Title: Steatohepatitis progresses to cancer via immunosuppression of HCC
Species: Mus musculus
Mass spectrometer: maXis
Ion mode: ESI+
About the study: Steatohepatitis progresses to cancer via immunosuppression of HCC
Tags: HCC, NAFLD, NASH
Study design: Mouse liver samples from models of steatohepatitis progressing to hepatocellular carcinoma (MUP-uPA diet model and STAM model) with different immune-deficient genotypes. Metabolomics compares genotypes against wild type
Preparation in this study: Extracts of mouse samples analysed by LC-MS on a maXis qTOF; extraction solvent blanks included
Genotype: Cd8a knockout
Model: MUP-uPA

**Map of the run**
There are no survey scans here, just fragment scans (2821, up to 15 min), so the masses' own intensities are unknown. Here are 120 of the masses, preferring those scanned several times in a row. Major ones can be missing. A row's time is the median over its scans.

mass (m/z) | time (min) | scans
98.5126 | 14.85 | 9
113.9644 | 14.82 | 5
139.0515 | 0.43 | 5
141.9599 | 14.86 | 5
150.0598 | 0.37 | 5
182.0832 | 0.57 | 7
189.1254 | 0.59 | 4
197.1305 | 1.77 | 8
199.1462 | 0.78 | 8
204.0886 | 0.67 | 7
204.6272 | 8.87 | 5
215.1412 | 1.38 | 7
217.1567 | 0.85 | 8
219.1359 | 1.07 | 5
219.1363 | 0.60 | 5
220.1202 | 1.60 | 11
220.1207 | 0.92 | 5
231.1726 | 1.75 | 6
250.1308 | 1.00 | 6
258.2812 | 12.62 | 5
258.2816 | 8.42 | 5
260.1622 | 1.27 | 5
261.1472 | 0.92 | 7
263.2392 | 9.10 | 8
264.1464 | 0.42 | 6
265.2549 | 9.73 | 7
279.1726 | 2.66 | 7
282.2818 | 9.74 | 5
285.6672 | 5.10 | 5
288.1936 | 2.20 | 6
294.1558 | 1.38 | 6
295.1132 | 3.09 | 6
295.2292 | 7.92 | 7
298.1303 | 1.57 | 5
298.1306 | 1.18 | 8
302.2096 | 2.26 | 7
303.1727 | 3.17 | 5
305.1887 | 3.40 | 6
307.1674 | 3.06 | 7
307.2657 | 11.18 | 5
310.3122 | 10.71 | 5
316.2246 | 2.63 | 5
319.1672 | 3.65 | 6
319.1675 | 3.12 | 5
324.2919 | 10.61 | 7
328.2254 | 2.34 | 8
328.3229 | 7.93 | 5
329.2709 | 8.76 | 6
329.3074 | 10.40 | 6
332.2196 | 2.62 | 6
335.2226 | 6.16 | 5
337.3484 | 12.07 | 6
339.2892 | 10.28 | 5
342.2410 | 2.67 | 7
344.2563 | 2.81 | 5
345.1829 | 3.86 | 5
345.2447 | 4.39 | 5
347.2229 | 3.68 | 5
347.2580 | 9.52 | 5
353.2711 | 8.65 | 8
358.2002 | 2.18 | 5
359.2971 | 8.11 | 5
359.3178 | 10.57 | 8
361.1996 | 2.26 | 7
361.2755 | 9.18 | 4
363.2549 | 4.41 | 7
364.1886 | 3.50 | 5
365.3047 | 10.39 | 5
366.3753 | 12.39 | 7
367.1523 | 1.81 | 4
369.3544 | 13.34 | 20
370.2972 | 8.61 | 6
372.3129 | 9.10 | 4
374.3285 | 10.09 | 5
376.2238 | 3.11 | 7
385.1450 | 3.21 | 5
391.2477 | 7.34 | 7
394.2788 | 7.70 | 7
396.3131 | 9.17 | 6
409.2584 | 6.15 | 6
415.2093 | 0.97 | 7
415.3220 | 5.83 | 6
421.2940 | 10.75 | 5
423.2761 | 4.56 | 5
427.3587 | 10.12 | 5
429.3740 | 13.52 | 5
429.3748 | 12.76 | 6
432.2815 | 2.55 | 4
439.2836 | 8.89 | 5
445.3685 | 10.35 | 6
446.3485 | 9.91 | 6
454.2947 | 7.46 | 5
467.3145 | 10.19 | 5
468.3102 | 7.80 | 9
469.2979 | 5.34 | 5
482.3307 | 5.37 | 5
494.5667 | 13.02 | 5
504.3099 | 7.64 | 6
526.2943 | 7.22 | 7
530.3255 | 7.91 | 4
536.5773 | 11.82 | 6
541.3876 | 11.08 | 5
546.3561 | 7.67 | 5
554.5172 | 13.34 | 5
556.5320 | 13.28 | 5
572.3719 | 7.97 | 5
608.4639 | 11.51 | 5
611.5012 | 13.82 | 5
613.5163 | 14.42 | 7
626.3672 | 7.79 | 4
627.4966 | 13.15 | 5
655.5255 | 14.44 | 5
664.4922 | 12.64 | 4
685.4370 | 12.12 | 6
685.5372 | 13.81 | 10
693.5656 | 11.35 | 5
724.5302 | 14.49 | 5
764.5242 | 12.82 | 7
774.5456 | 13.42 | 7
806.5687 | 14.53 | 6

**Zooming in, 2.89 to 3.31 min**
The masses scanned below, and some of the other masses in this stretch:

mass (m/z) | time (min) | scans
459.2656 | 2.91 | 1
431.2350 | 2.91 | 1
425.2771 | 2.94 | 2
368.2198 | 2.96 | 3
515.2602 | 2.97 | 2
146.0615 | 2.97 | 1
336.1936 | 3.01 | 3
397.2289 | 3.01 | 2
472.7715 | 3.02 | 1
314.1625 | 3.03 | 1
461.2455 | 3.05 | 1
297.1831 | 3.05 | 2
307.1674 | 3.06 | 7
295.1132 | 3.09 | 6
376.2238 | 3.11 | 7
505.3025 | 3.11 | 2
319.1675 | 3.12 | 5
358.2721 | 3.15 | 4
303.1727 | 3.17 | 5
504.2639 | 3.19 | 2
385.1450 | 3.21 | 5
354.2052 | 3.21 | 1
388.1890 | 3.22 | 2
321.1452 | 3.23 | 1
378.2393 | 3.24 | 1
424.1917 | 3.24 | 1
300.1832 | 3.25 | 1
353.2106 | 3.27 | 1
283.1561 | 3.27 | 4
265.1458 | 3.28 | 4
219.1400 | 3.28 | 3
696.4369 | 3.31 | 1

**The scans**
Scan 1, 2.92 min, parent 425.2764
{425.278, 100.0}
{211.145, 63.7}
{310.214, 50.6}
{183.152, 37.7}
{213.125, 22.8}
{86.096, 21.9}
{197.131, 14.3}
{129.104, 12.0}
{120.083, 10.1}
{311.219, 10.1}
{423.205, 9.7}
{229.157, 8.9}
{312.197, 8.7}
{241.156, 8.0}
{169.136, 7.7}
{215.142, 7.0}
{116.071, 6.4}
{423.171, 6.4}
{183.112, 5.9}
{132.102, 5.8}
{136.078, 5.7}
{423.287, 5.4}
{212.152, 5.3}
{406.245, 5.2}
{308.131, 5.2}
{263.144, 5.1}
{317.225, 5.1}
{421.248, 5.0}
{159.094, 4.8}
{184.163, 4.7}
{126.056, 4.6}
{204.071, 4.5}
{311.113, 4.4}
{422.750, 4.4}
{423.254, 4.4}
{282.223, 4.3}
Ion C21H37N4O5+, likely [M+H]+ of C21H36N4O5; structure open. (p = 0.95).
Annotated peaks: 86.096: C5H12N+ | 116.071: C5H10NO2+ | 120.083: C8H10N+ | 126.056: C6H8NO2+ | 129.104: C6H13N2O+ | 132.102: C6H14NO2+ | 136.078: C8H10NO+ | 159.094: C10H11N2+ | 169.136: C9H17N2O+ | 183.152: C10H19N2O+ | 197.131: C10H17N2O2+ | 211.145: C11H19N2O2+ | 213.125: C10H17N2O3+ | 215.142: C10H19N2O3+ | 229.157: C11H21N2O3+ | 241.156: C12H21N2O3+ | 282.223: C20H28N+ | 310.214: C16H28N3O3+ | 317.225: C19H29N2O2+ | 425.278: C21H37N4O5+ precursor
Structure candidates for C21H36N4O5 [M+H]+, most likely first: CC(C)CC(N)C(=O)N1CCCC1C(=O)NC(C(=O)N1CCCC1C(=O)O)C(C)C (in silico) 7% | CCC(C)C(N)C(=O)N1CCCC1C(=O)NC(C(=O)N1CCCC1C(=O)O)C(C)C (in silico) 5% | other 88%

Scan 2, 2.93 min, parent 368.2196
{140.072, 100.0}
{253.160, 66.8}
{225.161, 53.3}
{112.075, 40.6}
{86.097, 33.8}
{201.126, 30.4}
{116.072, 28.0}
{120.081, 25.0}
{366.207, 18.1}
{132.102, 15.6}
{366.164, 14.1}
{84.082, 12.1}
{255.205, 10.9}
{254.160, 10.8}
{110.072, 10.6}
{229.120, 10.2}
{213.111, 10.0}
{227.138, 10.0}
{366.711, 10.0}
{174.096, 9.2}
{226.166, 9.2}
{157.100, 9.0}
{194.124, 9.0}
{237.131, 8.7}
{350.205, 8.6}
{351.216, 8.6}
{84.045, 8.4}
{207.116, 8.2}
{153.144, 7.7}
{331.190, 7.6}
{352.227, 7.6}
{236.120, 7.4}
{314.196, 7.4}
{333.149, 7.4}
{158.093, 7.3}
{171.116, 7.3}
Ion C18H30N3O5+, likely [M+H]+ of C18H29N3O5; structure open. (p = 0.94). Likely class: Polypeptides.
Annotated peaks: 84.045: C4H6NO+ | 84.082: C5H10N+ | 86.097: C5H12N+ | 110.072: C5H8N3+ | 112.075: C6H10NO+ | 116.072: C5H10NO2+ | 120.081: C8H10N+ | 132.102: C6H14NO2+ | 140.072: C7H10NO2+ | 158.093: C6H12N3O2+ | 171.116: C13H15+ | 201.126: C9H17N2O3+ | 225.161: C12H21N2O2+ | 229.120: C10H17N2O4+ | 236.120: C15H14N3+ | 237.131: C17H17O+ | 314.196: C16H28NO5+ loss of C2H2N2
Structure candidates for C18H29N3O5 [M+H]+, most likely first: CCC(C)C(NC(=O)C1CCCN1C(C)=O)C(=O)N1CCCC1C(=O)O (in silico) 9% | CC(=O)N1CCCC1C(=O)NC(CC(C)C)C(=O)N1CCCC1C(=O)O (in silico) 8% | other 83%

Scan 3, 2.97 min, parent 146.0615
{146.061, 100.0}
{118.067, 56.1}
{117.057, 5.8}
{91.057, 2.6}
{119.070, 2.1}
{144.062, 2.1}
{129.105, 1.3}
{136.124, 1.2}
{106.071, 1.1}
The ion is C9H8NO+. (p = 1.00).
Annotated peaks: 91.057: C7H7+ loss of C2HNO | 118.067: C8H8N+ loss of CO | 146.061: C9H8NO+ precursor

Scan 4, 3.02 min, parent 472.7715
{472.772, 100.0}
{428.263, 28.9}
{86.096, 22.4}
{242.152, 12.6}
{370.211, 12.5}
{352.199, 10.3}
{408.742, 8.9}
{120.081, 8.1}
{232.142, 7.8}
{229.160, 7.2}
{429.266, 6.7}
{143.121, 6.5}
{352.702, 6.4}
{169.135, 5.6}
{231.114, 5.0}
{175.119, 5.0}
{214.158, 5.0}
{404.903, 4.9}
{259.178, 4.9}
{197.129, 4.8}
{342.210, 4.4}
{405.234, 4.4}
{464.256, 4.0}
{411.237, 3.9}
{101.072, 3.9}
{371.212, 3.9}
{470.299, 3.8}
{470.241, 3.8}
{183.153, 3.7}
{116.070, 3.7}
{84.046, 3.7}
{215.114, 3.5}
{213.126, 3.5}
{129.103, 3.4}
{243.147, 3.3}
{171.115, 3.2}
Fragments with one fitting formula: 143.121 C7H15N2O+, 116.070 C5H10NO2+, 101.072 C4H9N2O+, 86.096 C5H12N+, 84.046 C4H6NO+. Formula: undetermined. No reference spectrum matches.

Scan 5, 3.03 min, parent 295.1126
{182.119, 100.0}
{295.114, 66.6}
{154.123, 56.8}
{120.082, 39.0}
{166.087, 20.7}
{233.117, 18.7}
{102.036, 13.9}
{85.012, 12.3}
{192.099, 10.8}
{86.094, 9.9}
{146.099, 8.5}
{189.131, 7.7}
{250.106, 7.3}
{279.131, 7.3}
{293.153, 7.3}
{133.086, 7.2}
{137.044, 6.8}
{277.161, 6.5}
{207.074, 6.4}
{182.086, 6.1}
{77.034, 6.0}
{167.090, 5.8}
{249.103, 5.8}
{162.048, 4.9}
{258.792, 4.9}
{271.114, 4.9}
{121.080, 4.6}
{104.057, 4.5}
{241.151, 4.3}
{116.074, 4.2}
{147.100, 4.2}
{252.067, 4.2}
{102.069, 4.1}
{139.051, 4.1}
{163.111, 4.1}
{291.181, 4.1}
Ion C14H19N2O3S+, likely [M+H]+ of C14H18N2O3S; structure open. (p = 0.82). Likely class: Carboxylic acids and derivatives.
Annotated peaks: 85.012: C4H5S+ | 102.036: C7H4N+ | 120.082: C8H10N+ | 121.080: C4H13N2S+ | 137.044: C8H9S+ | 139.051: C6H7N2O2+ | 146.099: C10H12N+ | 154.123: C9H16NO+ | 163.111: C11H15O+ | 166.087: C9H12NO2+ | 182.119: C10H16NO2+ | 189.131: C13H17O+ | 233.117: C14H17O3+ loss of H2N2S | 295.114: C14H19N2O3S+ precursor
Structure candidates for C14H18N2O3S [M+H]+, most likely first: CC1NC(C(=O)NC(Cc2ccccc2)C(=O)O)CS1 47% | other 53%

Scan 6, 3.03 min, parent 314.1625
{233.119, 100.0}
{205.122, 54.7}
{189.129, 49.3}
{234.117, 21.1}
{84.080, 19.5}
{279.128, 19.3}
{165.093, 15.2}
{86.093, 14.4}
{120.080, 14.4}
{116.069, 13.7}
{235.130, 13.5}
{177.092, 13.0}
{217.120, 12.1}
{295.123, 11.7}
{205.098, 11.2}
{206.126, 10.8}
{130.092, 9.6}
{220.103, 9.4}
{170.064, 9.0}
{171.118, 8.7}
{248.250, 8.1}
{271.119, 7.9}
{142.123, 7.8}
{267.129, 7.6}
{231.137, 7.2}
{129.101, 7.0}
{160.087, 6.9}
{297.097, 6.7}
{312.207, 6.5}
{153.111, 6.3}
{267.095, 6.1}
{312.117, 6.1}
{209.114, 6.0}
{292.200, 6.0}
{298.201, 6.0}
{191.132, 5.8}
Tentative composition C15H24NO6+. (p = 0.57).
Annotated peaks: 84.080: C5H10N+ | 142.123: C8H16NO+ | 165.093: C10H13O2+ | 171.118: C13H15+ | 177.092: C11H13O2+ | 189.129: C13H17O+ | 205.122: C13H17O2+ | 233.119: C14H17O3+ | 271.119: C13H19O6+ loss of C2H5N

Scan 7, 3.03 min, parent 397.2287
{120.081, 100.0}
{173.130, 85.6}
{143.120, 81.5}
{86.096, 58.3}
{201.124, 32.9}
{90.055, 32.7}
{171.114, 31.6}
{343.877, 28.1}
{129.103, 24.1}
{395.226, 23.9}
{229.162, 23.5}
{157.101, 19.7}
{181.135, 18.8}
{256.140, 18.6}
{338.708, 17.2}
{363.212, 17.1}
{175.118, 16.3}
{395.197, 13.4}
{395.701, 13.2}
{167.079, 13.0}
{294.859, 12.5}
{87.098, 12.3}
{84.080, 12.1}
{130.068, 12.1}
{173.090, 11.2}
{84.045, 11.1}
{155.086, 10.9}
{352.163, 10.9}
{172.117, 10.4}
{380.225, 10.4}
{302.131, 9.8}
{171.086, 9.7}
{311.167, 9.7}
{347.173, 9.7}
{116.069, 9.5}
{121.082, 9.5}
Fragments with one fitting formula: 90.055 C3H8NO2+, 86.096 C5H12N+, 84.080 C5H10N+. Formula: undetermined. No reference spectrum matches.

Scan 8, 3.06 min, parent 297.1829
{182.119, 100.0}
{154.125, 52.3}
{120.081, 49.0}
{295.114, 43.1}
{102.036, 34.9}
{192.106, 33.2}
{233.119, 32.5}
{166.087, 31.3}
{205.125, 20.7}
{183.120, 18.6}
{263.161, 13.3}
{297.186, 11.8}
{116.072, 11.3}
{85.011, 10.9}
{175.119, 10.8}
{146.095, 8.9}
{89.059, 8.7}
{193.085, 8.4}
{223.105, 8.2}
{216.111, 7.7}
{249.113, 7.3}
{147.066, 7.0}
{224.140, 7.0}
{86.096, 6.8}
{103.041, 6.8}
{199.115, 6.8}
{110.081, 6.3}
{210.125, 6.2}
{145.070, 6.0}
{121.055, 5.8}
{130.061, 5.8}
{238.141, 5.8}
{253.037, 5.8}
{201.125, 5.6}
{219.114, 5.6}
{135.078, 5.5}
Ion C15H25N2O4+, likely [M+H]+ of C15H24N2O4; structure open. (p = 0.90).
Annotated peaks: 86.096: C5H12N+ | 102.036: C7H4N+ | 116.072: C5H10NO2+ | 120.081: C8H10N+ | 135.078: C4H11N2O3+ | 147.066: C6H11O4+ | 154.125: C9H16NO+ | 166.087: C9H12NO2+ | 182.119: C10H16NO2+ | 199.115: C14H15O+ | 201.125: C9H17N2O3+ loss of C6H8O | 205.125: C13H17O2+ loss of C2H8N2O2 | 219.114: C12H15N2O2+ | 233.119: C14H17O3+ | 297.186: C15H25N2O4+ precursor

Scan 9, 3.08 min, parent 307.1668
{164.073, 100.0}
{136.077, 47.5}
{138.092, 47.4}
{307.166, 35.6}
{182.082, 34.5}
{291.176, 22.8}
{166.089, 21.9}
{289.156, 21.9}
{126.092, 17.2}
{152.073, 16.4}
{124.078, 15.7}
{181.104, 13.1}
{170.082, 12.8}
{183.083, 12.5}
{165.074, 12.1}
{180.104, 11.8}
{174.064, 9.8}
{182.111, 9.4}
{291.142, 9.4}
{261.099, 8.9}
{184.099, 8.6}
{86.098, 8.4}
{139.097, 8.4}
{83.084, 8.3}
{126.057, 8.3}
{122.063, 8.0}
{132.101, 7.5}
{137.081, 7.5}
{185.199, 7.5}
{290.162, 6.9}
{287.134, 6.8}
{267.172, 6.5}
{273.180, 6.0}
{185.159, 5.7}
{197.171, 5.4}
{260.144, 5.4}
The ion is C16H23N2O4+. (p = 0.98).
Annotated peaks: 83.084: C6H11+ | 86.098: C5H12N+ | 122.063: C7H8NO+ | 124.078: C7H10NO+ | 126.057: C6H8NO2+ | 126.092: C7H12NO+ | 132.101: C6H14NO2+ | 136.077: C8H10NO+ | 138.092: C8H12NO+ | 152.073: C8H10NO2+ | 164.073: C9H10NO2+ | 166.089: C9H12NO2+ | 170.082: C8H12NO3+ | 180.104: C10H14NO2+ | 181.104: C14H13+ | 182.082: C9H12NO3+ | 184.099: C9H14NO3+ | 289.156: C16H21N2O3+ loss of H2O | 307.166: C16H23N2O4+ precursor

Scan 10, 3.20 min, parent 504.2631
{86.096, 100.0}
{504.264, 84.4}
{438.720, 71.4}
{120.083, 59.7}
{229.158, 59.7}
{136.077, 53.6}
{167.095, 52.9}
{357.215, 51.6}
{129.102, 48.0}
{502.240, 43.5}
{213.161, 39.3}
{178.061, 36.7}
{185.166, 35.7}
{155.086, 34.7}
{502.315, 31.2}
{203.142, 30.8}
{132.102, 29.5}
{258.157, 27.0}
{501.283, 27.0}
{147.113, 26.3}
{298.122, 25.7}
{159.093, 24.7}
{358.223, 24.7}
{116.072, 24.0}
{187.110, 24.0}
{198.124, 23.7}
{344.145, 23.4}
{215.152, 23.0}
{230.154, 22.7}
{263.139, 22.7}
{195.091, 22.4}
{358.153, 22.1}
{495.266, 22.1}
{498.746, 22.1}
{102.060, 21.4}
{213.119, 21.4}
Fragments with one fitting formula: 116.072 C5H10NO2+, 86.096 C5H12N+. Formula: undetermined. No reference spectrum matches.

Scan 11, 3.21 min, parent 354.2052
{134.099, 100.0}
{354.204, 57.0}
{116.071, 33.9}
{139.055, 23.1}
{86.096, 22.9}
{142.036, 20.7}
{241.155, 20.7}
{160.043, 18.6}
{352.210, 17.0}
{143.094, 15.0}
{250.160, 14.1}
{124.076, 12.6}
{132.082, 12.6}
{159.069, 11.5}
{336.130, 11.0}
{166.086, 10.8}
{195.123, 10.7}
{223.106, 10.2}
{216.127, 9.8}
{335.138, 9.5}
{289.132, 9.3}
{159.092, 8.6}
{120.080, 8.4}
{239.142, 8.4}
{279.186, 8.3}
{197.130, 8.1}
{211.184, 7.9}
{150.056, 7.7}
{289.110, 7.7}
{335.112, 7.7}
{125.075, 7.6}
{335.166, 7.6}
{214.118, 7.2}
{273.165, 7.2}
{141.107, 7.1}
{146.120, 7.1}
Ion C17H28N3O5+, likely [M+H]+ of C17H27N3O5; structure open. A better scan would help confirm this. (p = 0.76).
Annotated peaks: 86.096: C5H12N+ | 116.071: C5H10NO2+ | 120.080: C8H10N+ | 124.076: C7H10NO+ | 132.082: C9H10N+ | 134.099: C9H12N+ | 139.055: C11H7+ | 146.120: C7H16NO2+ | 150.056: C8H8NO2+ | 159.092: C10H11N2+ | 166.086: C9H12NO2+ | 195.123: C8H19O5+ | 197.130: C10H17N2O2+ | 211.184: C12H23N2O+ | 214.118: C9H16N3O3+ | 239.142: C12H19N2O3+ | 241.155: C12H21N2O3+ | 354.204: C17H28N3O5+ precursor
Structure candidates for C17H27N3O5 [M+H]+, most likely first: CCC(C)C(NC(=O)C1CCCN1C=O)C(=O)N1CCCC1C(=O)O (in silico) 9% | CC(C)CC(NC(=O)C1CCCN1C=O)C(=O)N1CCCC1C(=O)O (in silico) 5% | other 86%

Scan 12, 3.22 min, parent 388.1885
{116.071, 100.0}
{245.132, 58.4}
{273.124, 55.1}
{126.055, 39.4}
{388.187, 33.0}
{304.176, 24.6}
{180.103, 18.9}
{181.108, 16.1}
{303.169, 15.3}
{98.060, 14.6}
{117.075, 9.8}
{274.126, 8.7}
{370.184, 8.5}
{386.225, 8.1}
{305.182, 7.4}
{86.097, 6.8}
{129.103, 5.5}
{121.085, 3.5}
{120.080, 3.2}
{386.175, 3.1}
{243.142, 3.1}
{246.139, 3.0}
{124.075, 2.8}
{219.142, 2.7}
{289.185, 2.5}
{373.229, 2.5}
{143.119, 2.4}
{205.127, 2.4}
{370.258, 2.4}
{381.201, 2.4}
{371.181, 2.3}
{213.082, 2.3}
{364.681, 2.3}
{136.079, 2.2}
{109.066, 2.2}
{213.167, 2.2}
Ion C20H26N3O5+, likely [M+H]+ of C20H25N3O5; structure open. (p = 0.98). Likely class: Carboxylic acids and derivatives.
Annotated peaks: 86.097: C5H12N+ | 98.060: C5H8NO+ | 116.071: C5H10NO2+ | 126.055: C6H8NO2+ | 129.103: C6H13N2O+ | 180.103: C10H14NO2+ | 181.108: C7H17O5+ | 273.124: C15H17N2O3+ | 303.169: C17H23N2O3+ loss of C3H3NO2 | 388.187: C20H26N3O5+ precursor
Structure candidates for C20H25N3O5 [M+H]+, most likely first: O=CN1CCCC1C(=O)NC(Cc1ccccc1)C(=O)N1CCCC1C(=O)O (in silico) 20% | other 80%

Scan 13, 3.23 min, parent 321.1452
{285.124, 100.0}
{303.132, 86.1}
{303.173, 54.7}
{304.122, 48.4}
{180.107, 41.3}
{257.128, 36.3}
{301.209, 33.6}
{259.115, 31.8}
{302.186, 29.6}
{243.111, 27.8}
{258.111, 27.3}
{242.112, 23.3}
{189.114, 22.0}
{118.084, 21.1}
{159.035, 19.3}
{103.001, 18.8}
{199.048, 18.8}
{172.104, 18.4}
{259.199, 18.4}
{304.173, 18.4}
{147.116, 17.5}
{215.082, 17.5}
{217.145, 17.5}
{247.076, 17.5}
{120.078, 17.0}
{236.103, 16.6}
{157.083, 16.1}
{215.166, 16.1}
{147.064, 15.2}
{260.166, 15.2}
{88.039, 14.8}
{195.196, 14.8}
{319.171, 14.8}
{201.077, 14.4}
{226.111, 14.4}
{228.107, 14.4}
Tentative composition C16H21N2O5+. A better scan would help confirm this.

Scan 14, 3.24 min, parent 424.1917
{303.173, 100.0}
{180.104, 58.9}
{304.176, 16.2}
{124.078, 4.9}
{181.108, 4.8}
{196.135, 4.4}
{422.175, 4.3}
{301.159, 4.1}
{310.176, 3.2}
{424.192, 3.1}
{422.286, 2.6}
Formula: undetermined. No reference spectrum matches.

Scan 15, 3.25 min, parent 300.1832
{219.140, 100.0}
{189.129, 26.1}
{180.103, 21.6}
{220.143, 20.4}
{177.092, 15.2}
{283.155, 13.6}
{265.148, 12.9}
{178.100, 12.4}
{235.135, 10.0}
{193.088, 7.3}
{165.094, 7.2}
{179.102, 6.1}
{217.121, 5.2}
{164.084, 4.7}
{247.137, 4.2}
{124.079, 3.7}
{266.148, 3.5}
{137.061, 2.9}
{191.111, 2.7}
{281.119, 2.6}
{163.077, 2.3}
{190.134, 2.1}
The ion is C15H26NO5+. (p = 1.00).
Annotated peaks: 165.094: C10H13O2+ | 180.103: C10H14NO2+ | 189.129: C13H17O+ | 219.140: C14H19O2+ | 235.135: C14H19O3+ | 247.137: C15H19O3+ loss of 2 H2O + NH3 | 265.148: C15H21O4+ loss of H2O + NH3 | 283.155: C15H23O5+ loss of NH3

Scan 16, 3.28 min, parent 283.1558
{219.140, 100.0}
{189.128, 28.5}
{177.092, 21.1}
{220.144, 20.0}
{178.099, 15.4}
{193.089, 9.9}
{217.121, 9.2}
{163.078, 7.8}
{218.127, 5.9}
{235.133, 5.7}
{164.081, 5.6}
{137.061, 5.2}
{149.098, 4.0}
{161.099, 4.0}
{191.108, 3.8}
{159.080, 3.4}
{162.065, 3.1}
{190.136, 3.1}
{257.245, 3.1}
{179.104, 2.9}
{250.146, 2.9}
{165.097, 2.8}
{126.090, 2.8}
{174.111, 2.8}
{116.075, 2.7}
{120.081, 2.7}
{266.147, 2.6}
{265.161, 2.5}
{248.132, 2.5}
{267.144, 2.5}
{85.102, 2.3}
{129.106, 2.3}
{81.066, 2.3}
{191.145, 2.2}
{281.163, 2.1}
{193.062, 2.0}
Ion C15H23O5+, likely [M+H]+ of C15H22O5; structure open. (p = 0.94).
Annotated peaks: 137.061: C8H9O2+ | 149.098: C10H13O+ | 161.099: C11H13O+ | 163.078: C10H11O2+ | 177.092: C11H13O2+ | 189.128: C13H17O+ loss of C2H6O4 | 193.089: C11H13O3+ loss of C4H10O2 | 219.140: C14H19O2+ loss of CH2O2 + H2O | 235.133: C14H19O3+ loss of CH4O2

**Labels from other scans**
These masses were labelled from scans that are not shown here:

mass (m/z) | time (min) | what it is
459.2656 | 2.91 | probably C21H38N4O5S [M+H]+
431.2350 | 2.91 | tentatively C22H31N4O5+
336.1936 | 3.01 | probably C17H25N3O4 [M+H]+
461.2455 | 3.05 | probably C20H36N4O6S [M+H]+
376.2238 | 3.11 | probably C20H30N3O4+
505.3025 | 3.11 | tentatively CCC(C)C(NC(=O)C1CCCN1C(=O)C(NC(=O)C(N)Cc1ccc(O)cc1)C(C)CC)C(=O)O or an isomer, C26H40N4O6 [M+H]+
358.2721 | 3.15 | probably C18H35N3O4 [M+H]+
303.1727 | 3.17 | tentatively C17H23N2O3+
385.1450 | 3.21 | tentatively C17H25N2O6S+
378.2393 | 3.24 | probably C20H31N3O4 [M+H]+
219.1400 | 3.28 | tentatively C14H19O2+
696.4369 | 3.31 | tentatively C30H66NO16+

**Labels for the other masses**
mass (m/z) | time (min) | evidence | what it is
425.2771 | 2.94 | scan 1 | probably C21H36N4O5 [M+H]+
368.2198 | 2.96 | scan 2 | probably C18H29N3O5 [M+H]+
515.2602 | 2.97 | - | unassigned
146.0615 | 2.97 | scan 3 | C9H8NO+
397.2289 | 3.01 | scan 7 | unassigned
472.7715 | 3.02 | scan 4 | unassigned
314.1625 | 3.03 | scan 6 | tentatively C15H24NO6+
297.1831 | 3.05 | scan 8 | probably C15H24N2O4 [M+H]+
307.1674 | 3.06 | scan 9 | C16H23N2O4+
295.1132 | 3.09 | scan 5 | probably C14H18N2O3S [M+H]+
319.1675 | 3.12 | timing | probably [M+Na]+ of the molecule that gives 297.1831 (C15H24N2O4)
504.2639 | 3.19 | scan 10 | unassigned
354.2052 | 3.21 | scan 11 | probably C17H27N3O5 [M+H]+
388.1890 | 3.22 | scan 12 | probably C20H25N3O5 [M+H]+
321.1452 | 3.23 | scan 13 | tentatively C16H21N2O5+
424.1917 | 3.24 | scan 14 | unassigned
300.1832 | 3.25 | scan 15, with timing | probably [M+NH4]+ of the molecule that gives 283.1561 (C15H22O5)
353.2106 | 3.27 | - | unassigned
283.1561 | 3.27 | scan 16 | probably C15H22O5 [M+H]+
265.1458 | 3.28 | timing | probably [M+H-H2O]+ of the molecule that gives 283.1561 (C15H22O5)

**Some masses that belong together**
- At 3.05 min, 2 masses probably come from one molecule, C15H24N2O4: 297.1831 [M+H]+ and 319.1675 [M+Na]+.
- At 3.27 min, 3 masses probably come from one molecule, C15H22O5: 283.1561 [M+H]+, 300.1832 [M+NH4]+ and 265.1458 [M+H-H2O]+.